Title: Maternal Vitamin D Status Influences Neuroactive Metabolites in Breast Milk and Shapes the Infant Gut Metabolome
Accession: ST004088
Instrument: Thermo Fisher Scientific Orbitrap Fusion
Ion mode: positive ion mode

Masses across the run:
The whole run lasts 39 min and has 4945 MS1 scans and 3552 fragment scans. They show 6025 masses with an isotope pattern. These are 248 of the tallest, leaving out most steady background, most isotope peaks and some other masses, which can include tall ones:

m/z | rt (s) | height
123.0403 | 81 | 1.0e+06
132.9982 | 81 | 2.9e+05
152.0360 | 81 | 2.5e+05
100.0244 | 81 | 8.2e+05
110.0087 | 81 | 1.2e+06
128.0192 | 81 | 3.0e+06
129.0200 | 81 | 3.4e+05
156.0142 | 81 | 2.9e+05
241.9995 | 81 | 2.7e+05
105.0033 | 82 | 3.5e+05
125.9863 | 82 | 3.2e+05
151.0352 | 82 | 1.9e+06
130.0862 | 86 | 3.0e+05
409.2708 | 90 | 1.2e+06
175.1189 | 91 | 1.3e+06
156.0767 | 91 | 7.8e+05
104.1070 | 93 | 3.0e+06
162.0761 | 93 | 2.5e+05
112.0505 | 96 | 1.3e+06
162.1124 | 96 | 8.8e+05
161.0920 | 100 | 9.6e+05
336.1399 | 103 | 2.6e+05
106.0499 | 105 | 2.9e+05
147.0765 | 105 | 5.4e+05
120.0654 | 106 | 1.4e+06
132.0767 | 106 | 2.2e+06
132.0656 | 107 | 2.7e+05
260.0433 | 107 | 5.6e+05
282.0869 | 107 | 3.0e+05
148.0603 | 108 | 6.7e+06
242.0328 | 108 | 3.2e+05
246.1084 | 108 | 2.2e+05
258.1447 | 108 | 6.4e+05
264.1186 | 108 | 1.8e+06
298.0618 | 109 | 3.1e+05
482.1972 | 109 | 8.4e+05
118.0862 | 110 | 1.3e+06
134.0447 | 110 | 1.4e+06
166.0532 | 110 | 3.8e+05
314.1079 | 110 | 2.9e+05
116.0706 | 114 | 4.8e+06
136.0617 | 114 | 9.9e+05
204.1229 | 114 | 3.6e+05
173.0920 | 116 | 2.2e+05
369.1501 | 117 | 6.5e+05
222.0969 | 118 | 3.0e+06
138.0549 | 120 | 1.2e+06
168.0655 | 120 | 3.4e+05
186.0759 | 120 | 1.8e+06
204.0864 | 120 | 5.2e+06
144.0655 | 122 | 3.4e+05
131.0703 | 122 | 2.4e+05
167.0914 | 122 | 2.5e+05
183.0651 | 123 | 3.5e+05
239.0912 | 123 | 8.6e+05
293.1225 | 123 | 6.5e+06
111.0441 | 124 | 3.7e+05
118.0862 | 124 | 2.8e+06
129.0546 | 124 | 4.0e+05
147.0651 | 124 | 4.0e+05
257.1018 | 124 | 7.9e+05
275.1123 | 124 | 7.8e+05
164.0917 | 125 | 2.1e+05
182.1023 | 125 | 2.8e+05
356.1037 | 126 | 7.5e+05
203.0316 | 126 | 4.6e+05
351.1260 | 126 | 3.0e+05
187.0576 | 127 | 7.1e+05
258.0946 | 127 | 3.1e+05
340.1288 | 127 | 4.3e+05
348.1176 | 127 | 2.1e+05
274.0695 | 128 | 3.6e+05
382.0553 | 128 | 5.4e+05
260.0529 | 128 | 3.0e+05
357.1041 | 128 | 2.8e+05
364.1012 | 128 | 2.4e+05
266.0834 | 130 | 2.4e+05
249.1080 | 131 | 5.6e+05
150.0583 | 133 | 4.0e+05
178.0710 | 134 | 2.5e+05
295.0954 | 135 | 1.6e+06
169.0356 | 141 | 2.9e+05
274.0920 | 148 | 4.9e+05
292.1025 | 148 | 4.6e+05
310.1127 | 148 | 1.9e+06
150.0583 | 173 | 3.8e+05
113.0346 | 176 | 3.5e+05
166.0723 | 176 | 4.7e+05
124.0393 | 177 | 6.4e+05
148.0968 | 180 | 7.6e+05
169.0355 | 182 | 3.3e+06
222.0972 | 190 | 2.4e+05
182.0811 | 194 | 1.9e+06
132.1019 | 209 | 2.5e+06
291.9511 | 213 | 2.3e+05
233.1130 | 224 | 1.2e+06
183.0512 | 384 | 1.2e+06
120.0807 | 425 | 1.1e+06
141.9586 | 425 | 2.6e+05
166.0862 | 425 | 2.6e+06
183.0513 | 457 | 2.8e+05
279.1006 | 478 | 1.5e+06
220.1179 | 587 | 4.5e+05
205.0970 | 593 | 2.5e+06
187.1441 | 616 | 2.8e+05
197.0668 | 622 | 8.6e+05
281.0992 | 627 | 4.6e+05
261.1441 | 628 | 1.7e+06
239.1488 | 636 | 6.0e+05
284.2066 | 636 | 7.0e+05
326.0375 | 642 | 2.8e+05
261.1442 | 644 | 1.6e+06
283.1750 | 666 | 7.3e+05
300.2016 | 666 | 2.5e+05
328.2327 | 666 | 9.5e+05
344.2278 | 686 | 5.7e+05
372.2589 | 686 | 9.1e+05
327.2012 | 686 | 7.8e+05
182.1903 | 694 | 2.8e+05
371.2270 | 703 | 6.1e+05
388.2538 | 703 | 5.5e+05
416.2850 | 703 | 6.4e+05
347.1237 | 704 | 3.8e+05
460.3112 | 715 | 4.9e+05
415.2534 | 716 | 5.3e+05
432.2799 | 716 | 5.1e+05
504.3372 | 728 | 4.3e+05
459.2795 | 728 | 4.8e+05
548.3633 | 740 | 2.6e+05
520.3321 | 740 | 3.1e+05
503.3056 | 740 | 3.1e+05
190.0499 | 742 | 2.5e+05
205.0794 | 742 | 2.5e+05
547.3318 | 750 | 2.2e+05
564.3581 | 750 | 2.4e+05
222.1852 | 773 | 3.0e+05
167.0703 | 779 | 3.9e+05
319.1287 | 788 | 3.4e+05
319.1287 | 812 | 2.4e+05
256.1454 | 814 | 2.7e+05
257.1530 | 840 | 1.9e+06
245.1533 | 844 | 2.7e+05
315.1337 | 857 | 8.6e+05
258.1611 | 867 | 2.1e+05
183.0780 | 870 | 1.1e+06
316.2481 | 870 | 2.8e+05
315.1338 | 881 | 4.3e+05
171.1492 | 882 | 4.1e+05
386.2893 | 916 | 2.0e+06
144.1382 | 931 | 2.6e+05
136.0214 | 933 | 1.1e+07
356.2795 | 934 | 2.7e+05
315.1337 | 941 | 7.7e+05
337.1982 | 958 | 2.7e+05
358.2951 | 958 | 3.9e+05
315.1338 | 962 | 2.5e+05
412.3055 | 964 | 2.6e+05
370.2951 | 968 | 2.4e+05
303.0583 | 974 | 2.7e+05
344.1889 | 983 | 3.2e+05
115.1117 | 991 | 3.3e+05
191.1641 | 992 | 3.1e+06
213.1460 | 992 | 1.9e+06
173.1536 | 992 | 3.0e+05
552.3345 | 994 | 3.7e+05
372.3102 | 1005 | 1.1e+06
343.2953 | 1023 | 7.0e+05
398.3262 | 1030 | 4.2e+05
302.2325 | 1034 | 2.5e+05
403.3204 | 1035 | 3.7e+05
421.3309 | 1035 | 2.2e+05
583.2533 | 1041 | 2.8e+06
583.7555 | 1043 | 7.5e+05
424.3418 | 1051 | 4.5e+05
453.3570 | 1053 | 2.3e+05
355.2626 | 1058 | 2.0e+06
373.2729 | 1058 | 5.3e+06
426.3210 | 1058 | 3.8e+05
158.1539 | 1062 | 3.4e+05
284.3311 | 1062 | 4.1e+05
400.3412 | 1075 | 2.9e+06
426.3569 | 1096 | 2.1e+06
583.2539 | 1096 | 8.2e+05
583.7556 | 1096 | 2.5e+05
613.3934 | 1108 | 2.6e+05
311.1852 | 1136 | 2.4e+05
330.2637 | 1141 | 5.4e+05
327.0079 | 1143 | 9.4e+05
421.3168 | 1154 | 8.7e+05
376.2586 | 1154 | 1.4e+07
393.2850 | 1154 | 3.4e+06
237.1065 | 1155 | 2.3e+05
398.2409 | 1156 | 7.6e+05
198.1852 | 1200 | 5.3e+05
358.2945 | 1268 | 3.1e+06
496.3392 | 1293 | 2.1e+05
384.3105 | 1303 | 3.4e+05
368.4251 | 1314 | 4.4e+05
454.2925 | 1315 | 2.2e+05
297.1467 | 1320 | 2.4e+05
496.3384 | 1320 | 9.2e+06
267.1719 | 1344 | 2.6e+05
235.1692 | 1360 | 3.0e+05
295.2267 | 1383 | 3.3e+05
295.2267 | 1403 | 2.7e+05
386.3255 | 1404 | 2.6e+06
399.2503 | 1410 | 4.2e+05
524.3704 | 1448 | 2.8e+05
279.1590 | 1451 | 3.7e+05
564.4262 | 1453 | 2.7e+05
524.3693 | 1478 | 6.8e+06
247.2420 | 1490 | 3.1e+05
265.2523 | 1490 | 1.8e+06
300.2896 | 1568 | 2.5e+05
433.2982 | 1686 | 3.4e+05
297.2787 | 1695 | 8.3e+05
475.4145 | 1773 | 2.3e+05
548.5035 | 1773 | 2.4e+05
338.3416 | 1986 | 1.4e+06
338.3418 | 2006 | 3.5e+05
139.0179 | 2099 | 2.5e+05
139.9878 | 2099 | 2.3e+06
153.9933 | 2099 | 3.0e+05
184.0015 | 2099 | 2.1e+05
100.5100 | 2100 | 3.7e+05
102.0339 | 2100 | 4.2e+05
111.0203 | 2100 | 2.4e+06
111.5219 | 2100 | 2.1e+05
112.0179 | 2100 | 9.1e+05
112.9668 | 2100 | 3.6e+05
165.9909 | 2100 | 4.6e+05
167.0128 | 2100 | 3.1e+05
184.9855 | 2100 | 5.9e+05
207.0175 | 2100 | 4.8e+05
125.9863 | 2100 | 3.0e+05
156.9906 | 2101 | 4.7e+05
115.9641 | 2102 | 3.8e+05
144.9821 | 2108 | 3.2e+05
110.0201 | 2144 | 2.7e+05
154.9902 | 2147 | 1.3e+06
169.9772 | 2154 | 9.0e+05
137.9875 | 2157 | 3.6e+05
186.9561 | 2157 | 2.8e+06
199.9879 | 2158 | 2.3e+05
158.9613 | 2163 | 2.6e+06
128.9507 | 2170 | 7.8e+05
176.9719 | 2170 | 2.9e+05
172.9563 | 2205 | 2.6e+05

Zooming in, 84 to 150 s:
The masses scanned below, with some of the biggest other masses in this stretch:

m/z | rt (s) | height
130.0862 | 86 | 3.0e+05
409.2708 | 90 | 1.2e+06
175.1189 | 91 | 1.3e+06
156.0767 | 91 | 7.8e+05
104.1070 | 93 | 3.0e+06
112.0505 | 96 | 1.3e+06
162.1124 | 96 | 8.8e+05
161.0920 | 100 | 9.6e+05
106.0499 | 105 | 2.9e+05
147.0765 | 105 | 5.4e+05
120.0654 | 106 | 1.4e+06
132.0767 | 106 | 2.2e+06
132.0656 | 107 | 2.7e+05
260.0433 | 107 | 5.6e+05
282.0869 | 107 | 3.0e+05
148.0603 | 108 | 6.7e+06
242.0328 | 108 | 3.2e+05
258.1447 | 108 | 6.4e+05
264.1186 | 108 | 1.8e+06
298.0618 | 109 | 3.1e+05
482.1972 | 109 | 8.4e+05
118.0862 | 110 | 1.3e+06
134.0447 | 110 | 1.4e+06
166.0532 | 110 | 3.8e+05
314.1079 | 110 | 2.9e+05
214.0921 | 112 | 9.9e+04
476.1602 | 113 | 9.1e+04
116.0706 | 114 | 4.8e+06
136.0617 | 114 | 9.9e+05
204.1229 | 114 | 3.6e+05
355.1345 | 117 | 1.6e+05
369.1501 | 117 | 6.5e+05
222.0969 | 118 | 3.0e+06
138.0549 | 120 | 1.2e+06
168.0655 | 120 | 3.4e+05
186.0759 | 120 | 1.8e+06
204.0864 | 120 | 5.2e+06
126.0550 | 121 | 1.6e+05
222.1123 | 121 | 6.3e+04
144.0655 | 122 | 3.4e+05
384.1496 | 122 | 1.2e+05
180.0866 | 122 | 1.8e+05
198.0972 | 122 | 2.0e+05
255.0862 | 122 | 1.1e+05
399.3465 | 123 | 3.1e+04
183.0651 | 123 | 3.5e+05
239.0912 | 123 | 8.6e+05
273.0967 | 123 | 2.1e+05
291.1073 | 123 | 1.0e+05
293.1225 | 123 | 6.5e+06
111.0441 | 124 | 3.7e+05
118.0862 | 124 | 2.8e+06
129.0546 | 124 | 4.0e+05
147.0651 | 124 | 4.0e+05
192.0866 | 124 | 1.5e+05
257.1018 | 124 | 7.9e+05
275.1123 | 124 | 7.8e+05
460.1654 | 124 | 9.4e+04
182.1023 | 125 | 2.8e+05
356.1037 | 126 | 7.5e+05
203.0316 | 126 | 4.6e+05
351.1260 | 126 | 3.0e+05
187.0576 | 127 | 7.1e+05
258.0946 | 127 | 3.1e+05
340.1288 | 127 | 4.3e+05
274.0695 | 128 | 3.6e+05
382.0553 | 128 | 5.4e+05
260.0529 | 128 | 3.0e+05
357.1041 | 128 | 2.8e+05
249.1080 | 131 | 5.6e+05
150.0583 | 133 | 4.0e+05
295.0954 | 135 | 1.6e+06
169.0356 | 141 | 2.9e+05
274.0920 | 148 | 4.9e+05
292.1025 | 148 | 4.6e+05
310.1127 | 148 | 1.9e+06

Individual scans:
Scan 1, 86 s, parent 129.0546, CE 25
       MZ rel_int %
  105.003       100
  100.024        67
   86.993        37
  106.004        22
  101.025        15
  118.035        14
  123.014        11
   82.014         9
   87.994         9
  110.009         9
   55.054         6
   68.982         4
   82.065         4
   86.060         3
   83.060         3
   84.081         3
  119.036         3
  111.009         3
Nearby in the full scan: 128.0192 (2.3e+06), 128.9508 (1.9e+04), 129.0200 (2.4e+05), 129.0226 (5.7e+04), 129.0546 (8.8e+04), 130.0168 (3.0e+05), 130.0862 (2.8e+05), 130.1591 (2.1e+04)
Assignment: Tentative composition C6H9O3+. Some main peaks are unassigned, so the spectrum may be mixed. The spectrum may be mixed.

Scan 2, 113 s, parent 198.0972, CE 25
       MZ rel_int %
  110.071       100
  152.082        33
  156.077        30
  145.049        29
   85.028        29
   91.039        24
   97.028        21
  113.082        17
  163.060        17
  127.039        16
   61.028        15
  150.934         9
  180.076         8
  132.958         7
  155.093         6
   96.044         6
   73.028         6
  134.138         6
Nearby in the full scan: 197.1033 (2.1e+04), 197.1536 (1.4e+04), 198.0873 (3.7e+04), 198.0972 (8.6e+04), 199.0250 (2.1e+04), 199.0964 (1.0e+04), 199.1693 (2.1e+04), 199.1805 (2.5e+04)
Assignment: Ion formula C6H16NO6+; adduct and structure open. This ion alone may not settle the call.

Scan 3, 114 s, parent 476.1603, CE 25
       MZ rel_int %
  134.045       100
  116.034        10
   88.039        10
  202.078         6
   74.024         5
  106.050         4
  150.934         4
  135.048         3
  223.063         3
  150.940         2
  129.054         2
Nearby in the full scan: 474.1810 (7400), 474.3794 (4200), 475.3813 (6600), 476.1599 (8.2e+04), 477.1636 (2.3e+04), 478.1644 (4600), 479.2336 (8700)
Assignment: Candidate ion formulas, none certain: C29H22N3O4+ 0.60. Top candidate: [M+H]+ of C29H21N3O4. Assuming C29H22N3O4+: assigned ions: 134.045 C4H8NO4+, 116.034 C4H6NO3+, 106.050 C3H8NO3+, 88.039 C3H6NO2+, 74.024 C2H4NO2+. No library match.

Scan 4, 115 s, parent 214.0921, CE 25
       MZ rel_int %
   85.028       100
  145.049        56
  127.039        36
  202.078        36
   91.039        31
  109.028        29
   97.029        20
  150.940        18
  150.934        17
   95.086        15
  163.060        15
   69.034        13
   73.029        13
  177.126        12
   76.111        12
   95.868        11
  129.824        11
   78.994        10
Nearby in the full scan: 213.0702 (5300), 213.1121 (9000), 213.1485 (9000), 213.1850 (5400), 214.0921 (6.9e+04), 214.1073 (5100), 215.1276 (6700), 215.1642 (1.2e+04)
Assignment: Likely formula C6H12O7 ([M+NH4]+, ion C6H16NO7+).

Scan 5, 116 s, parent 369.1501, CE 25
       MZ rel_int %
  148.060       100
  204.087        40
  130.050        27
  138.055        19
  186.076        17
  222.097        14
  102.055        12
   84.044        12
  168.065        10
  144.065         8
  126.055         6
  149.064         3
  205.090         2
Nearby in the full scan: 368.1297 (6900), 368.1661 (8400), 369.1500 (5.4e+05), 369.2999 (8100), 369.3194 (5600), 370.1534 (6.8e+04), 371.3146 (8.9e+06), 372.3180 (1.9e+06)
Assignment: Tentative composition C13H25N2O10+. Confidence 0.50.
Peaks:
- 222.097 C8H16NO6+
- 204.087 C8H14NO5+
- 186.076 C8H12NO4+
- 168.065 C8H10NO3+
- 148.060 C5H10NO4+
- 144.065 C6H10NO3+
- 138.055 C7H8NO2+
- 130.050 C5H8NO3+
- 126.055 C6H8NO2+
- 102.055 C4H8NO2+
- 84.044 C4H6NO+

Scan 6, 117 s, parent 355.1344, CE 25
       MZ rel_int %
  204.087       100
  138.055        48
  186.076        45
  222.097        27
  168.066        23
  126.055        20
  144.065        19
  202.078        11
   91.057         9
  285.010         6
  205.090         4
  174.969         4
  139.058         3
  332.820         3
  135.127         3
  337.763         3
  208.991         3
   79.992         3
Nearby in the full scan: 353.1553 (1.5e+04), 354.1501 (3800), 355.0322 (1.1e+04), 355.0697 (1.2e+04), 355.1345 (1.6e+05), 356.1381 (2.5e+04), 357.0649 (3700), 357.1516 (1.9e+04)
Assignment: Tentative composition C12H23N2O10+. Confidence 0.73.
Chance of each structure for C12H19NO10 [M+NH4]+:
- malyl N-acetyl-glucosaminide, CC(=O)NC1C(OC(CC(=O)O)C(=O)O)OC(CO)C(O)C1O (35%)
- CC(=O)NC1C(OC(=O)C(O)CC(=O)O)OC(CO)C(O)C1O (9%)
- other (56%)
Peaks:
- 222.097 C8H16NO6+
- 204.087 C8H14NO5+
- 186.076 C8H12NO4+
- 168.066 C8H10NO3+
- 144.065 C6H10NO3+
- 138.055 C7H8NO2+
- 126.055 C6H8NO2+

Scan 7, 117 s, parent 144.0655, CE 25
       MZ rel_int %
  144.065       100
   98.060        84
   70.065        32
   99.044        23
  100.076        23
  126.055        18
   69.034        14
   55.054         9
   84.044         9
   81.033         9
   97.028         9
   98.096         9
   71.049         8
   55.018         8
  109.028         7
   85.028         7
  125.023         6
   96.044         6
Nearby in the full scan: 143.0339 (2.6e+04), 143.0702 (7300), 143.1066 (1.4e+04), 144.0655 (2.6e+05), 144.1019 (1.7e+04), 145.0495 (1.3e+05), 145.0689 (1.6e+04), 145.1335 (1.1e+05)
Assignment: Ion formula C6H10NO3+; adduct and structure open. Possibly formed in the source. Confidence 1.00.
Peaks:
- 144.065 C6H10NO3+ (precursor)
- 126.055 C6H8NO2+ loss of H2O
- 109.028 C6H5O2+ loss of H2O + NH3
- 100.076 C5H10NO+ loss of CO2
- 99.044 C5H7O2+ loss of CH3NO
- 98.060 C5H8NO+ loss of CH2O2
- 97.028 C5H5O2+ loss of CH5NO
- 96.044 C5H6NO+ loss of CH4O2
- 85.028 C4H5O2+ loss of C2H5NO
- 84.044 C4H6NO+ loss of C2H4O2
- 81.033 C5H5O+ loss of CH5NO2
- 71.049 C4H7O+ loss of C2H3NO2
- 70.065 C4H8N+ loss of C2H2O3
- 69.034 C4H5O+ loss of C2H5NO2
- 55.054 C4H7+ loss of C2H3NO3
- 55.018 C3H3O+ loss of C3H7NO2

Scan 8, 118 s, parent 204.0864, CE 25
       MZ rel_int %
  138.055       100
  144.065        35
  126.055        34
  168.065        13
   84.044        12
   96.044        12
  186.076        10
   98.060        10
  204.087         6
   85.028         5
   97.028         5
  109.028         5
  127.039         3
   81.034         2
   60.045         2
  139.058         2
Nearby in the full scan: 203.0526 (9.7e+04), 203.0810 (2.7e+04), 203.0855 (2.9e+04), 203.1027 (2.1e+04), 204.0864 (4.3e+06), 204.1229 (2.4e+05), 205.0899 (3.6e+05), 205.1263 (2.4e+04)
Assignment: Ion formula C8H14NO5+; adduct and structure open. Confidence 1.00. Likely class: Organooxygen compounds.
Peaks:
- 204.087 C8H14NO5+ (precursor)
- 186.076 C8H12NO4+ loss of H2O
- 168.065 C8H10NO3+ loss of 2 H2O
- 144.065 C6H10NO3+ loss of C2H4O2
- 138.055 C7H8NO2+
- 126.055 C6H8NO2+ loss of C2H6O3
- 109.028 C6H5O2+
- 98.060 C5H8NO+
- 97.028 C5H5O2+
- 96.044 C5H6NO+
- 85.028 C4H5O2+
- 84.044 C4H6NO+

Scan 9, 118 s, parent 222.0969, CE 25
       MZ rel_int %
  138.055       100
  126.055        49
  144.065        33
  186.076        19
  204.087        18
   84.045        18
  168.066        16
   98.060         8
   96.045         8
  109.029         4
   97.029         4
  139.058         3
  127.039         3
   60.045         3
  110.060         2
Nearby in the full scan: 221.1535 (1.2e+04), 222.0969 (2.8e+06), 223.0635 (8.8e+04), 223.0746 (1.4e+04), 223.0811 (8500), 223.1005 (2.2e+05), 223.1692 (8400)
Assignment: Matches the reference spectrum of N-acetylglucosamine. Formula C8H15NO6, ion [M+H]+, structure CC(=O)NC1C(O)OC(CO)C(O)C1O. The spectrum does not separate it from N-Acetyl-D-Mannosamine (CC(O)=NC(C=O)C(O)C(O)C(O)CO). Compound class: Organic oxygen compounds / Organooxygen compounds.
Peaks:
- 204.087 C8H14NO5+ loss of H2O
- 186.076 C8H12NO4+ loss of 2 H2O
- 168.066 C8H10NO3+ loss of 3 H2O
- 144.065 C6H10NO3+ loss of C2H6O3
- 138.055 C7H8NO2+
- 127.039 C6H7O3+
- 126.055 C6H8NO2+
- 109.029 C6H5O2+
- 98.060 C5H8NO+
- 97.029 C5H5O2+
- 96.045 C5H6NO+
- 84.045 C4H6NO+
- 60.045 C2H6NO+

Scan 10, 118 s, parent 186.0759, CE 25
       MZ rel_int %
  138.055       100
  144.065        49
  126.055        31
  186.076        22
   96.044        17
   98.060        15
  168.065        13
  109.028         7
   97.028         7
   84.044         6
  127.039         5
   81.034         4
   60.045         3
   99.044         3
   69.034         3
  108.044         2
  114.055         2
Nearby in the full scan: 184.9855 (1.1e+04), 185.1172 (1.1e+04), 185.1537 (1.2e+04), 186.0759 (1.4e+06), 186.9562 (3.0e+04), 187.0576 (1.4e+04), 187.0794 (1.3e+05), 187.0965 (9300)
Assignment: Elutes with scan 9, and together they fit one molecule, C8H15NO6, as [M+H]+ there and [M+H-2H2O]+ here. That would make the ion C8H12NO4+.
Peaks:
- 186.076 C8H12NO4+ (precursor)
- 168.065 C8H10NO3+ loss of H2O
- 144.065 C6H10NO3+ loss of C2H2O
- 138.055 C7H8NO2+ loss of CH4O2
- 127.039 C6H7O3+ loss of C2H5NO
- 126.055 C6H8NO2+ loss of C2H4O2
- 109.028 C6H5O2+ loss of C2H7NO2
- 98.060 C5H8NO+ loss of C3H4O3
- 97.028 C5H5O2+ loss of C3H7NO2
- 96.044 C5H6NO+ loss of C3H6O3
- 84.044 C4H6NO+
- 81.034 C5H5O+

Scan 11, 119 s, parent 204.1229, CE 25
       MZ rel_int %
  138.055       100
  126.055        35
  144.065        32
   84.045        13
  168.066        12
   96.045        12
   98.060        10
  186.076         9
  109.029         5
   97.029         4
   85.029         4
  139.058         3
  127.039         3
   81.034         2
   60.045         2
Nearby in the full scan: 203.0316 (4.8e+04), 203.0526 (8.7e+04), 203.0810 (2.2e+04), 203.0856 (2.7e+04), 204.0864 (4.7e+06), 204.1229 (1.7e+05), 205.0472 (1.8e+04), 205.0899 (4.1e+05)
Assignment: Ion formula C9H18NO4+; adduct and structure open. Confidence 0.98.
Chance of each structure for C9H19NO5 [M+H-H2O]+:
- 3,4,5,6-tetrahydroxy-2-(propan-2-ylamino)hexanal, CC(C)NC(C=O)C(O)C(O)C(O)CO (6%)
- 6-(hydroxymethyl)-3-(propan-2-ylamino)oxane-2,4,5-triol, CC(C)NC1C(O)OC(CO)C(O)C1O (6%)
- other (88%)
Peaks:
- 144.065 C6H10NO3+ loss of C3H8O
- 138.055 C7H8NO2+
- 126.055 C6H8NO2+
- 109.029 C6H5O2+
- 98.060 C5H8NO+
- 97.029 C5H5O2+
- 96.045 C5H6NO+
- 84.045 C4H6NO+

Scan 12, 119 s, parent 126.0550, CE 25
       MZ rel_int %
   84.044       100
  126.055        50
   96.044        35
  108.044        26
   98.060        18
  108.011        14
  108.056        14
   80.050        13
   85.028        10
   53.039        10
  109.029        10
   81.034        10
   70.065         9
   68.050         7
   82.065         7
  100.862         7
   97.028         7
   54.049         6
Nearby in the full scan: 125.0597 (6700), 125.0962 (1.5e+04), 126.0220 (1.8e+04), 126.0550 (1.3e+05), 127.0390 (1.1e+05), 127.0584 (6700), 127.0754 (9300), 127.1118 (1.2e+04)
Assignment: Comes out with scan 9, whose fragments include this mass, so it may be a piece formed before the scan. Going by this scan only: Ion formula C6H8NO2+; adduct and structure open. Possibly formed in the source. Confidence 1.00.
Peaks:
- 126.055 C6H8NO2+ (precursor)
- 109.029 C6H5O2+ loss of NH3
- 108.044 C6H6NO+ loss of H2O
- 98.060 C5H8NO+ loss of CO
- 97.028 C5H5O2+ loss of CH3N
- 96.044 C5H6NO+ loss of CH2O
- 85.028 C4H5O2+ loss of C2H3N
- 84.044 C4H6NO+ loss of C2H2O
- 82.065 C5H8N+ loss of CO2
- 81.034 C5H5O+ loss of CH3NO
- 80.050 C5H6N+ loss of CH2O2
- 70.065 C4H8N+ loss of C2O2
- 68.050 C4H6N+ loss of C2H2O2
- 53.039 C4H5+ loss of C2H3NO2

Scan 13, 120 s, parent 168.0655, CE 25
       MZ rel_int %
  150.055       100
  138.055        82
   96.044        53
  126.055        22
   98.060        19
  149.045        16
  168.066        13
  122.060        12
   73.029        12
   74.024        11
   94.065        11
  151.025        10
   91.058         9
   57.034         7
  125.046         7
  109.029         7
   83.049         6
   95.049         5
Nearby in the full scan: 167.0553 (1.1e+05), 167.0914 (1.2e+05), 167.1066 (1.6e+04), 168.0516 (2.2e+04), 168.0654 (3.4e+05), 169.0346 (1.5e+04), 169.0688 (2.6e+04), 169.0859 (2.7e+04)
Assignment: Comes out with scan 9, which has this ion among its fragments, so it may be a piece broken off in the ion source. Without that clue: Ion formula C8H10NO3+; adduct and structure open. This scan alone may not settle the call. Confidence 0.96.
Peaks:
- 168.066 C8H10NO3+ (precursor)
- 150.055 C8H8NO2+ loss of H2O
- 138.055 C7H8NO2+ loss of CH2O
- 126.055 C6H8NO2+ loss of C2H2O
- 122.060 C7H8NO+ loss of CH2O2
- 109.029 C6H5O2+ loss of C2H5NO
- 98.060 C5H8NO+ loss of C3H2O2
- 96.044 C5H6NO+ loss of C3H4O2
- 95.049 C6H7O+ loss of C2H3NO2
- 94.065 C6H8N+ loss of C2H2O3
- 83.049 C5H7O+ loss of C3H3NO2
- 74.024 C2H4NO2+ loss of C6H6O
- 73.029 C3H5O2+ loss of C5H5NO
- 57.034 C3H5O+

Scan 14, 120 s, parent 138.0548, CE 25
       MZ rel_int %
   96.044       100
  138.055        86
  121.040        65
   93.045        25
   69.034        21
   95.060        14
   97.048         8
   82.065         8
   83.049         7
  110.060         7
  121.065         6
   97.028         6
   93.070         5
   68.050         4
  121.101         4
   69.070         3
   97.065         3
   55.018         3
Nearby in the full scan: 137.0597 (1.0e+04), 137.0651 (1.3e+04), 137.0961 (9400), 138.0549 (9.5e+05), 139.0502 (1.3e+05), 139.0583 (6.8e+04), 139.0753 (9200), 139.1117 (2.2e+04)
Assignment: Appears at about the same time as scan 9, whose fragments include this mass, so it may be a piece broken off in the ion source. From this scan alone: Ion formula C7H8NO2+; adduct and structure open. Possibly formed in the source. Confidence 0.98.
Peaks:
- 138.055 C7H8NO2+ (precursor)
- 110.060 C6H8NO+ loss of CO
- 97.028 C5H5O2+ loss of C2H3N
- 96.044 C5H6NO+ loss of C2H2O
- 83.049 C5H7O+ loss of C2HNO
- 82.065 C5H8N+ loss of C2O2
- 69.034 C4H5O+ loss of C3H3NO
- 68.050 C4H6N+ loss of C3H2O2

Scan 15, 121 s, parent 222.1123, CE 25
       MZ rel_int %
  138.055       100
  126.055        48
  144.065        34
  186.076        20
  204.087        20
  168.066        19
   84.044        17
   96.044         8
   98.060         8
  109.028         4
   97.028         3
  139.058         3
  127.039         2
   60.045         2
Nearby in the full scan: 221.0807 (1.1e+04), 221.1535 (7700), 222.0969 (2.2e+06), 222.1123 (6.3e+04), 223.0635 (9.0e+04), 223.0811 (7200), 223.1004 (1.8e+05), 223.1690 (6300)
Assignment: Likely formula C12H15NO3 ([M+H]+, ion C12H16NO3+). This scan alone may not settle the call. Confidence 0.75. The spectrum may be mixed.
Chance of each structure for C12H15NO3 [M+H]+:
- CCC(C)C1C(=O)OCc2ccc(C=O)n21 (37%)
- Cc1ccc(C=O)n1C1C(=O)OC(C)C1C (in silico) (3%)
- other (60%)
Peaks:
- 168.066 C8H10NO3+ loss of C4H6
- 144.065 C6H10NO3+ loss of C6H6
- 138.055 C7H8NO2+ loss of C5H8O
- 126.055 C6H8NO2+ loss of C6H8O
- 98.060 C5H8NO+
- 96.044 C5H6NO+
- 84.044 C4H6NO+

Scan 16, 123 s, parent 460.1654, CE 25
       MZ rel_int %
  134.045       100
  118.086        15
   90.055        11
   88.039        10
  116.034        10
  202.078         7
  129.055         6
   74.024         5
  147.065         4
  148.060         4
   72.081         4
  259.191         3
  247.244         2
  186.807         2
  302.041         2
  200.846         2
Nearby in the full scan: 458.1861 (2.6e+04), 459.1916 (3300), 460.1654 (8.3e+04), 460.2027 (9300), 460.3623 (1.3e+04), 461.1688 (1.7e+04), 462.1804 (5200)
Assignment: Fragments with one fitting formula: 129.055 C6H9O3+, 118.086 C5H12NO2+, 116.034 C4H6NO3+, 90.055 C3H8NO2+, 88.039 C3H6NO2+. Formula: undetermined. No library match.

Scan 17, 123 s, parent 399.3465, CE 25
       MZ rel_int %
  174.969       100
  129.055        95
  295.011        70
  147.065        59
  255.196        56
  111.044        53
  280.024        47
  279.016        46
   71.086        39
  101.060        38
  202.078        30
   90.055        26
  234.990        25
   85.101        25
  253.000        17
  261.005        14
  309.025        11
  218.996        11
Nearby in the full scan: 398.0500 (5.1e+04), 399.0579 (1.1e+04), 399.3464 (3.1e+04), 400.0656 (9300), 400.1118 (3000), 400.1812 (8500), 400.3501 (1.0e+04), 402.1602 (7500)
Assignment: Ion formula C24H47O4+; adduct and structure open.

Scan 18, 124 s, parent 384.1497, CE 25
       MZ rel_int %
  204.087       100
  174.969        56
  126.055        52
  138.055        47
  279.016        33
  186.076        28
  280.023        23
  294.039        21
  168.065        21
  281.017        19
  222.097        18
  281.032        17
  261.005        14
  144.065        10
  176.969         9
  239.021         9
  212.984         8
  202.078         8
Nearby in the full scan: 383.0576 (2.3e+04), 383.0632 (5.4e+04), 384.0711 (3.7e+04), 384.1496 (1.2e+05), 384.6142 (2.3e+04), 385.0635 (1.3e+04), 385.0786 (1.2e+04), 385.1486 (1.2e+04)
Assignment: [M+H]+ of C14H25NO11; probably Gal.beta.1-4GlcNAc, CC(=O)NC1C(O)OC(CO)C(OC2OC(CO)C(O)C(O)C2O)C1O or a near isomer. Confidence 0.76. Likely class: Organooxygen compounds.
Chance of each structure for C14H25NO11 [M+H]+:
- Gal.beta.1-4GlcNAc, CC(=O)NC1C(O)OC(CO)C(OC2OC(CO)C(O)C(O)C2O)C1O (28%)
- beta-GalNAc-(1->4)-Gal, CC(=O)NC1C(OC2C(CO)OC(O)C(O)C2O)OC(CO)C(O)C1O (10%)
- beta-Galf-(1->4)-GlcpNAc, CC(=O)NC1C(O)OC(CO)C(OC2OC(C(O)CO)C(O)C2O)C1O (9%)
- beta-Galp-(1->6)-GlcNAcp, CC(=O)NC1C(O)OC(COC2OC(CO)C(O)C(O)C2O)C(O)C1O (8%)
- GlcNAcbeta1-3Galbeta, CC(=O)NC1C(OC2C(O)C(O)OC(CO)C2O)OC(CO)C(O)C1O (8%)
- other (37%)
Peaks:
- 222.097 C8H16NO6+
- 204.087 C8H14NO5+
- 186.076 C8H12NO4+
- 168.065 C8H10NO3+
- 144.065 C6H10NO3+
- 138.055 C7H8NO2+
- 126.055 C6H8NO2+

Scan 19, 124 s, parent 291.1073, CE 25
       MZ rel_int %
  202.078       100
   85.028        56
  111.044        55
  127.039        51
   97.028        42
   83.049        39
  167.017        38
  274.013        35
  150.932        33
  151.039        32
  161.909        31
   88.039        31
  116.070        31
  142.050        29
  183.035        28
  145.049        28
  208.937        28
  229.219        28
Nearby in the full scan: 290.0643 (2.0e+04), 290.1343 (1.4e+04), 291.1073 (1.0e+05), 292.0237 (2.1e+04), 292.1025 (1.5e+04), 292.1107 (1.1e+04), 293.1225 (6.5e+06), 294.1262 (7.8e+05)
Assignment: Tentative composition C12H19O8+. Some main peaks are unassigned, so the spectrum may be mixed.

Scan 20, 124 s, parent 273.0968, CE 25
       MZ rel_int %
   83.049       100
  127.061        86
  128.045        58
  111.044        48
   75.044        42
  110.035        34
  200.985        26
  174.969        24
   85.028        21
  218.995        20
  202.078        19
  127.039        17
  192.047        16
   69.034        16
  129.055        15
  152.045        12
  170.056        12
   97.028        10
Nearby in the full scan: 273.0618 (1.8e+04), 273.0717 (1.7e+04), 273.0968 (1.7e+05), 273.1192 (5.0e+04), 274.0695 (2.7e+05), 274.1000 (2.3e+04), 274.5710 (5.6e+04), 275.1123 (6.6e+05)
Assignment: Tentative composition C12H17O7+.

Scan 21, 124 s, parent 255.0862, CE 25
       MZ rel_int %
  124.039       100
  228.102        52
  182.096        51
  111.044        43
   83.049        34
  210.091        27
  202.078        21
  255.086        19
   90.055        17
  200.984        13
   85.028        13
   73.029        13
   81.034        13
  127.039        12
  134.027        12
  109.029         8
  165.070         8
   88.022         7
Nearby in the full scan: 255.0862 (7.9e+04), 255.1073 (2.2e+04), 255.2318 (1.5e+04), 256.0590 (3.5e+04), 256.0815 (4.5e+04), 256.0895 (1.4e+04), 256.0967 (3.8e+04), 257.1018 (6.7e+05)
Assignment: Tentative composition C12H15O6+. This ion alone may not settle the call. Some main peaks are unassigned, so the spectrum may be mixed.

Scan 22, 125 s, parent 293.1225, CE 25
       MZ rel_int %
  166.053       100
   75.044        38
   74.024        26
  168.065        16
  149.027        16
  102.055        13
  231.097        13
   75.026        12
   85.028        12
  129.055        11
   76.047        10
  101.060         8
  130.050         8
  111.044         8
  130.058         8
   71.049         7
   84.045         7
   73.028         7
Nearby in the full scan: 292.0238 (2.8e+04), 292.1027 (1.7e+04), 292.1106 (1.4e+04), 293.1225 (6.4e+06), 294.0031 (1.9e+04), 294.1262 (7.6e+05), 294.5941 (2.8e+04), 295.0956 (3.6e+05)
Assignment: Tentative composition C12H21O8+. This ion alone may not settle the call. Some main peaks are unassigned, so the spectrum may be mixed.

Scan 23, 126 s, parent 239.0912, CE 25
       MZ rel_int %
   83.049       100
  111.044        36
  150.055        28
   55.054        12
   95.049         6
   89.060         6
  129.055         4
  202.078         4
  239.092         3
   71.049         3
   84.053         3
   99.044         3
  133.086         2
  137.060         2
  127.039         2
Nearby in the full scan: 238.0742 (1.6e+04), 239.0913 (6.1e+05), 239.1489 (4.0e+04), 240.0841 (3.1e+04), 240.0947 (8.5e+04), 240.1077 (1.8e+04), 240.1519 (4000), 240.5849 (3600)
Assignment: Tentative composition C12H15O5+. This spectrum alone may not be enough to confirm it. Confidence 0.74.
Peaks:
- 239.092 C12H15O5+ (precursor)
- 129.055 C6H9O3+
- 111.044 C6H7O2+
- 95.049 C6H7O+
- 89.060 C4H9O2+
- 83.049 C5H7O+
- 55.054 C4H7+

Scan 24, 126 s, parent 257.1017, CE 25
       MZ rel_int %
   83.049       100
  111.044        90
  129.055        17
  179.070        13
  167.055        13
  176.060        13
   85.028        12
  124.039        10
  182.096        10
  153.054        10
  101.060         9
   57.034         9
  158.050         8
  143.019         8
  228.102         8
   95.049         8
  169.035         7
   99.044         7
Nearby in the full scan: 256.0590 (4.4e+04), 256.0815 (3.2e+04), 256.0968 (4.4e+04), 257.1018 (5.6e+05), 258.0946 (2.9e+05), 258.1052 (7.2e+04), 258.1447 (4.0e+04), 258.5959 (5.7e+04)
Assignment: Appears at about the same time as scan 22, and the two masses fit one molecule, C12H20O8, as [M+H]+ there and [M+H-2H2O]+ here. The ion is then C12H17O6+.
Peaks:
- 179.070 C10H11O3+ loss of C2H6O3
- 167.055 C5H11O6+ loss of C7H6
- 153.054 C8H9O3+
- 129.055 C6H9O3+
- 111.044 C6H7O2+
- 101.060 C5H9O2+
- 99.044 C5H7O2+
- 95.049 C6H7O+
- 85.028 C4H5O2+
- 83.049 C5H7O+
- 57.034 C3H5O+

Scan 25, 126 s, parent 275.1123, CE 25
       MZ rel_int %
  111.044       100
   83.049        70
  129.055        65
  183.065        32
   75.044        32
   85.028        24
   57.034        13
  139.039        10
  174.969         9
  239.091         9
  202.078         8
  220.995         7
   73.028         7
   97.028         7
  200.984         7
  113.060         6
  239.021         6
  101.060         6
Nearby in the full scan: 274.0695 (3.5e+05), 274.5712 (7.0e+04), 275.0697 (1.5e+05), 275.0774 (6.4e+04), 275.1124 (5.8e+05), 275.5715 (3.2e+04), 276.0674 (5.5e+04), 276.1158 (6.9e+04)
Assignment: Comes out with scan 22, and together they fit one molecule, C12H20O8, as [M+H]+ there and [M+H-H2O]+ here. That would make the ion C12H19O7+.
Chance of each structure:
- alpha-Rha-(1->2)-Rha, CC1OC(OC2C(O)OC(C)C(O)C2O)C(O)C(O)C1O as [M+H-2H2O]+ (6%)
- CC1=CC(O)C(O)C(OC2C(C)OC(O)C(O)C2O)O1 as [M+H-H2O]+ (4%)
- CC1OC(OC2C(C)OC(O)C(O)C2O)C(O)C(O)C1O as [M+H-2H2O]+ (3%)
- other (87%)
Peaks:
- 239.091 C12H15O5+ loss of 2 H2O
- 183.065 C9H11O4+ loss of C3H8O3
- 139.039 C7H7O3+
- 129.055 C6H9O3+
- 113.060 C6H9O2+
- 111.044 C6H7O2+
- 101.060 C5H9O2+
- 97.028 C5H5O2+
- 85.028 C4H5O2+
- 83.049 C5H7O+
- 75.044 C3H7O2+
- 73.028 C3H5O2+
- 57.034 C3H5O+

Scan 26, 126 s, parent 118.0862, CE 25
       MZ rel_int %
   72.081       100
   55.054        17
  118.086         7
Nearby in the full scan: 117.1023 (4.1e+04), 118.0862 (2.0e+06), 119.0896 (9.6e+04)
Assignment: Ion formula C5H12NO2+; adduct and structure open. Confidence 1.00. Likely class: Carboxylic acids and derivatives.
Peaks:
- 118.086 C5H12NO2+ (precursor)
- 72.081 C4H10N+ loss of CH2O2
- 55.054 C4H7+ loss of CH5NO2

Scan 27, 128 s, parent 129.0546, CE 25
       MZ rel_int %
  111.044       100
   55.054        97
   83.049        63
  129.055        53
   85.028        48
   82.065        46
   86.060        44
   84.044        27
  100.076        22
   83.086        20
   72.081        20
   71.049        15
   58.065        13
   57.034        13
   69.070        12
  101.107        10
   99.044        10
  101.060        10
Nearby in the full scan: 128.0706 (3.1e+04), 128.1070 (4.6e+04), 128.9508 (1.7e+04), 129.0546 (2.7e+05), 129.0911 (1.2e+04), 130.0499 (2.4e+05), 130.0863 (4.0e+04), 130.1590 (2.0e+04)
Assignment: Ion formula C6H9O3+; adduct and structure open. Confidence 1.00.
Peaks:
- 129.055 C6H9O3+ (precursor)
- 111.044 C6H7O2+ loss of H2O
- 101.060 C5H9O2+ loss of CO
- 99.044 C5H7O2+ loss of CH2O
- 85.028 C4H5O2+ loss of C2H4O
- 83.049 C5H7O+ loss of CH2O2
- 71.049 C4H7O+ loss of C2H2O2
- 57.034 C3H5O+ loss of C3H4O2
- 55.054 C4H7+ loss of C2H2O3

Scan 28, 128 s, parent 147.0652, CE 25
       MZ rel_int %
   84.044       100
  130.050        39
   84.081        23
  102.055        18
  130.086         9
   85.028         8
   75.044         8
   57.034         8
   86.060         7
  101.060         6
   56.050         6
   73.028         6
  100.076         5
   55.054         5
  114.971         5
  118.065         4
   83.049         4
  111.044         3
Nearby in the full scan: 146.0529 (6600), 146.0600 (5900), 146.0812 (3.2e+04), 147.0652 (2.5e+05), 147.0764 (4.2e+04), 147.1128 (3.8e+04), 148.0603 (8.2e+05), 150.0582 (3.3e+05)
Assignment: Fragments with one fitting formula: 102.055 C4H8NO2+, 101.060 C5H9O2+, 86.060 C4H8NO+, 85.028 C4H5O2+, 84.081 C5H10N+, 84.044 C4H6NO+, 75.044 C3H7O2+, 73.028 C3H5O2+, 57.034 C3H5O+, 56.050 C3H6N+, 55.054 C4H7+. Often a marker: 84.081 (lysine or pipecolate immonium), 84.044 (glutamate or glutamine fragment); isomers are possible. Formula: undetermined. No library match.

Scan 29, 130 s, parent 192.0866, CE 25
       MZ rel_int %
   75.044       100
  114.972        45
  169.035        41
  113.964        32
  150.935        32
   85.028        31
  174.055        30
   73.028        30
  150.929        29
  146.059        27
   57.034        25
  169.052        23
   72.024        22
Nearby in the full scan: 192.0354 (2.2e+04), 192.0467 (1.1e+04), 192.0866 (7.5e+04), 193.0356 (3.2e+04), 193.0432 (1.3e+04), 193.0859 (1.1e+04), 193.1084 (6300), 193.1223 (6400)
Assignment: Tentative composition C7H14NO5+. Some main peaks are unassigned, so the spectrum may be mixed.

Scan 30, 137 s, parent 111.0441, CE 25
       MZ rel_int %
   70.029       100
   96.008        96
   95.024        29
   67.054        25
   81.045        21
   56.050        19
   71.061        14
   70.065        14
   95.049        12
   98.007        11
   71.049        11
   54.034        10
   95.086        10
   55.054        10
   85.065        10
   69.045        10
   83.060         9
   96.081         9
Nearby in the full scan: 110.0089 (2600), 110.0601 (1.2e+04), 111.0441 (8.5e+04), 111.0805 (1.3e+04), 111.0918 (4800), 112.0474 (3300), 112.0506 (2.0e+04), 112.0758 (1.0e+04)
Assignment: Appears at about the same time as scan 23, which has this ion among its fragments, so it may be a piece formed before the scan. Without that clue: Losses from the precursor: CO2 to 67.054. Fragments with one fitting formula: 95.049 C6H7O+, 95.024 C4H3N2O+, 81.045 C4H5N2+, 71.049 C4H7O+, 70.029 C3H4NO+, 69.045 C3H5N2+, 67.054 C5H7+, 55.054 C4H7+, 54.034 C3H4N+. Formula: undetermined. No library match.

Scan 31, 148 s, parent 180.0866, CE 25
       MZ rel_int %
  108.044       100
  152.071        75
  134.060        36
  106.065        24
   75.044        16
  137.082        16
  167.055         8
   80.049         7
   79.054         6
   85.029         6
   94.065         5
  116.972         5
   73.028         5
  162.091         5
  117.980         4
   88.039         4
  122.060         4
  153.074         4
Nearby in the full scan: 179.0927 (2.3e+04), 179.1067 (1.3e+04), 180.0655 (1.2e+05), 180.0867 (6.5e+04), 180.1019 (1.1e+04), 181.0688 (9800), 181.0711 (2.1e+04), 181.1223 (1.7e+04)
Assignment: Tentative composition C6H14NO5+. This spectrum alone may not be enough to confirm it. The spectrum may be mixed.

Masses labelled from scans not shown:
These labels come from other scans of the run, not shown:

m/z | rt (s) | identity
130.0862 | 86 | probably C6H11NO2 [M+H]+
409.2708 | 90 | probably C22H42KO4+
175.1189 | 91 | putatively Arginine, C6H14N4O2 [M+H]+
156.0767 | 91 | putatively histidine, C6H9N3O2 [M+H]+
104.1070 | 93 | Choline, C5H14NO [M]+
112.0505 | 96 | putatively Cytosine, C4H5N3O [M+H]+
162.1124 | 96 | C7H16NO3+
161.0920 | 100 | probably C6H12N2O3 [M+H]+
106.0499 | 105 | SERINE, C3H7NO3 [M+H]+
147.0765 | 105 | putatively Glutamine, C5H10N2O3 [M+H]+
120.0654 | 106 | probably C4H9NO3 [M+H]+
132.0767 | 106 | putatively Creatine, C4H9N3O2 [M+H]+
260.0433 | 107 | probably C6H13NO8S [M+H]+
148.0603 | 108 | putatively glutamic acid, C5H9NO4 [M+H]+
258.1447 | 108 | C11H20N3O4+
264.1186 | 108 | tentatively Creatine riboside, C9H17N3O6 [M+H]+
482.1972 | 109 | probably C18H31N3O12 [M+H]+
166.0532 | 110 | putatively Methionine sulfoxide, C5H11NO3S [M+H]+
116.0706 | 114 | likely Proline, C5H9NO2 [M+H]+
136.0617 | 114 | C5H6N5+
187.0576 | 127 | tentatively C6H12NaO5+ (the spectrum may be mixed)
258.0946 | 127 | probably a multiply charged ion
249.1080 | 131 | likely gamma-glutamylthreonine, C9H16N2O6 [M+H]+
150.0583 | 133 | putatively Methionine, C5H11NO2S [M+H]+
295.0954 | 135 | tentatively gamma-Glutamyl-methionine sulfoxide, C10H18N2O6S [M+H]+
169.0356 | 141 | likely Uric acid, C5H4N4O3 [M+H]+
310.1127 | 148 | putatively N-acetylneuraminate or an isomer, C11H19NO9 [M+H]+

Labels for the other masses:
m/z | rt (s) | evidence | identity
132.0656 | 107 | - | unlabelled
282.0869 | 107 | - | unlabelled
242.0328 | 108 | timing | probably [M+H-H2O]+ of the molecule that gives 260.0433 (C6H13NO8S)
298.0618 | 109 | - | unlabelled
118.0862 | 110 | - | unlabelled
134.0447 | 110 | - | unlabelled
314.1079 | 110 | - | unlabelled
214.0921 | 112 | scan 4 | probably C6H12O7 [M+NH4]+
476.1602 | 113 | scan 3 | unlabelled
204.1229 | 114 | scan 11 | C9H18NO4+
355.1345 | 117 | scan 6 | tentatively C12H23N2O10+
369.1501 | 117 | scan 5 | tentatively C13H25N2O10+
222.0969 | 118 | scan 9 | putatively N-acetylglucosamine or an isomer, C8H15NO6 [M+H]+
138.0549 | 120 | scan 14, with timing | C7H8NO2+, probably an in-source fragment of the molecule that gives 222.0969 (putatively N-acetylglucosamine or an isomer)
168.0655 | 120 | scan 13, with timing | C8H10NO3+, probably an in-source fragment of the molecule that gives 222.0969 (putatively N-acetylglucosamine or an isomer)
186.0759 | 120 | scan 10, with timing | probably [M+H-2H2O]+ of the molecule that gives 222.0969 (putatively N-acetylglucosamine or an isomer)
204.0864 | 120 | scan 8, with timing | probably [M+H-H2O]+ of the molecule that gives 222.0969 (putatively N-acetylglucosamine or an isomer)
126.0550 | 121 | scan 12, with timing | C6H8NO2+, probably an in-source fragment of the molecule that gives 222.0969 (putatively N-acetylglucosamine or an isomer)
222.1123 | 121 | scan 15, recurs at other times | probably C12H15NO3 [M+H]+ (the spectrum may be mixed) (perhaps background, or a peak's tail)
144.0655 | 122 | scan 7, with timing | C6H10NO3+, probably an in-source fragment of the molecule that gives 222.0969 (putatively N-acetylglucosamine or an isomer)
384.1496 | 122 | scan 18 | likely Gal.beta.1-4GlcNAc or an isomer, C14H25NO11 [M+H]+
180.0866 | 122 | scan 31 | tentatively C6H14NO5+ (the spectrum may be mixed)
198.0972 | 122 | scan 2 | probably C6H16NO6+
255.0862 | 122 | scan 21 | tentatively C12H15O6+ (the spectrum may be mixed)
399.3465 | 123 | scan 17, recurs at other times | probably C24H47O4+ (perhaps background, or a peak's tail)
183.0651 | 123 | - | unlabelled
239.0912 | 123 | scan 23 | tentatively C12H15O5+
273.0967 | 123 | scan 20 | tentatively C12H17O7+
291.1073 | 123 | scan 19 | tentatively C12H19O8+ (the spectrum may be mixed)
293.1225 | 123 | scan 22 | tentatively C12H21O8+ (the spectrum may be mixed)
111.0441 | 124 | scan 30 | unlabelled
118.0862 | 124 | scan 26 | C5H12NO2+
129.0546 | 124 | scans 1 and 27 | tentatively C6H9O3+ (the spectrum may be mixed)
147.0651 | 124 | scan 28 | unlabelled
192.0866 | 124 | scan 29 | tentatively C7H14NO5+ (the spectrum may be mixed)
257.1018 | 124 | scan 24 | probably C12H17O6+
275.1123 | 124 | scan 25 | C12H19O7+
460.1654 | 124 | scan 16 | unlabelled
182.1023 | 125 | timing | probably [M+NH4]+ of the molecule that gives 187.0576 (tentatively C6H12O5)
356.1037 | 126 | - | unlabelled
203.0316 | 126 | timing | probably [M+K]+ of the molecule that gives 187.0576 (tentatively C6H12O5)
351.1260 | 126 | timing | probably [2M+Na]+ of the molecule that gives 187.0576 (tentatively C6H12O5)
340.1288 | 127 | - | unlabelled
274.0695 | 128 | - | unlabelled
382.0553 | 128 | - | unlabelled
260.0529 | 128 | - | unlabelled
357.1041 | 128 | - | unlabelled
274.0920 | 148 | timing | probably [M+H-2H2O]+ of the molecule that gives 310.1127 (putatively N-acetylneuraminate or an isomer)
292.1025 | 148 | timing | probably [M+H-H2O]+ of the molecule that gives 310.1127 (putatively N-acetylneuraminate or an isomer)

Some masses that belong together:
- At 107 s, 2 masses probably come from one molecule, C6H13NO8S: 260.0433 [M+H]+ and 242.0328 [M+H-H2O]+.
- At 118 s, 7 masses probably come from one molecule, putatively N-acetylglucosamine or an isomer (C8H15NO6): 222.0969 [M+H]+, 204.0864 [M+H-H2O]+, 186.0759 [M+H-2H2O]+, 126.0550 fragment, 138.0549 fragment, 144.0655 fragment and 168.0655 fragment.
- At 127 s, 4 masses probably come from one molecule, C6H12O5: 187.0576 [M+Na]+, 182.1023 [M+NH4]+, 203.0316 [M+K]+ and 351.1260 [2M+Na]+.
- At 148 s, 3 masses probably come from one molecule, putatively N-acetylneuraminate or an isomer (C11H19NO9): 310.1127 [M+H]+, 292.1025 [M+H-H2O]+ and 274.0920 [M+H-2H2O]+.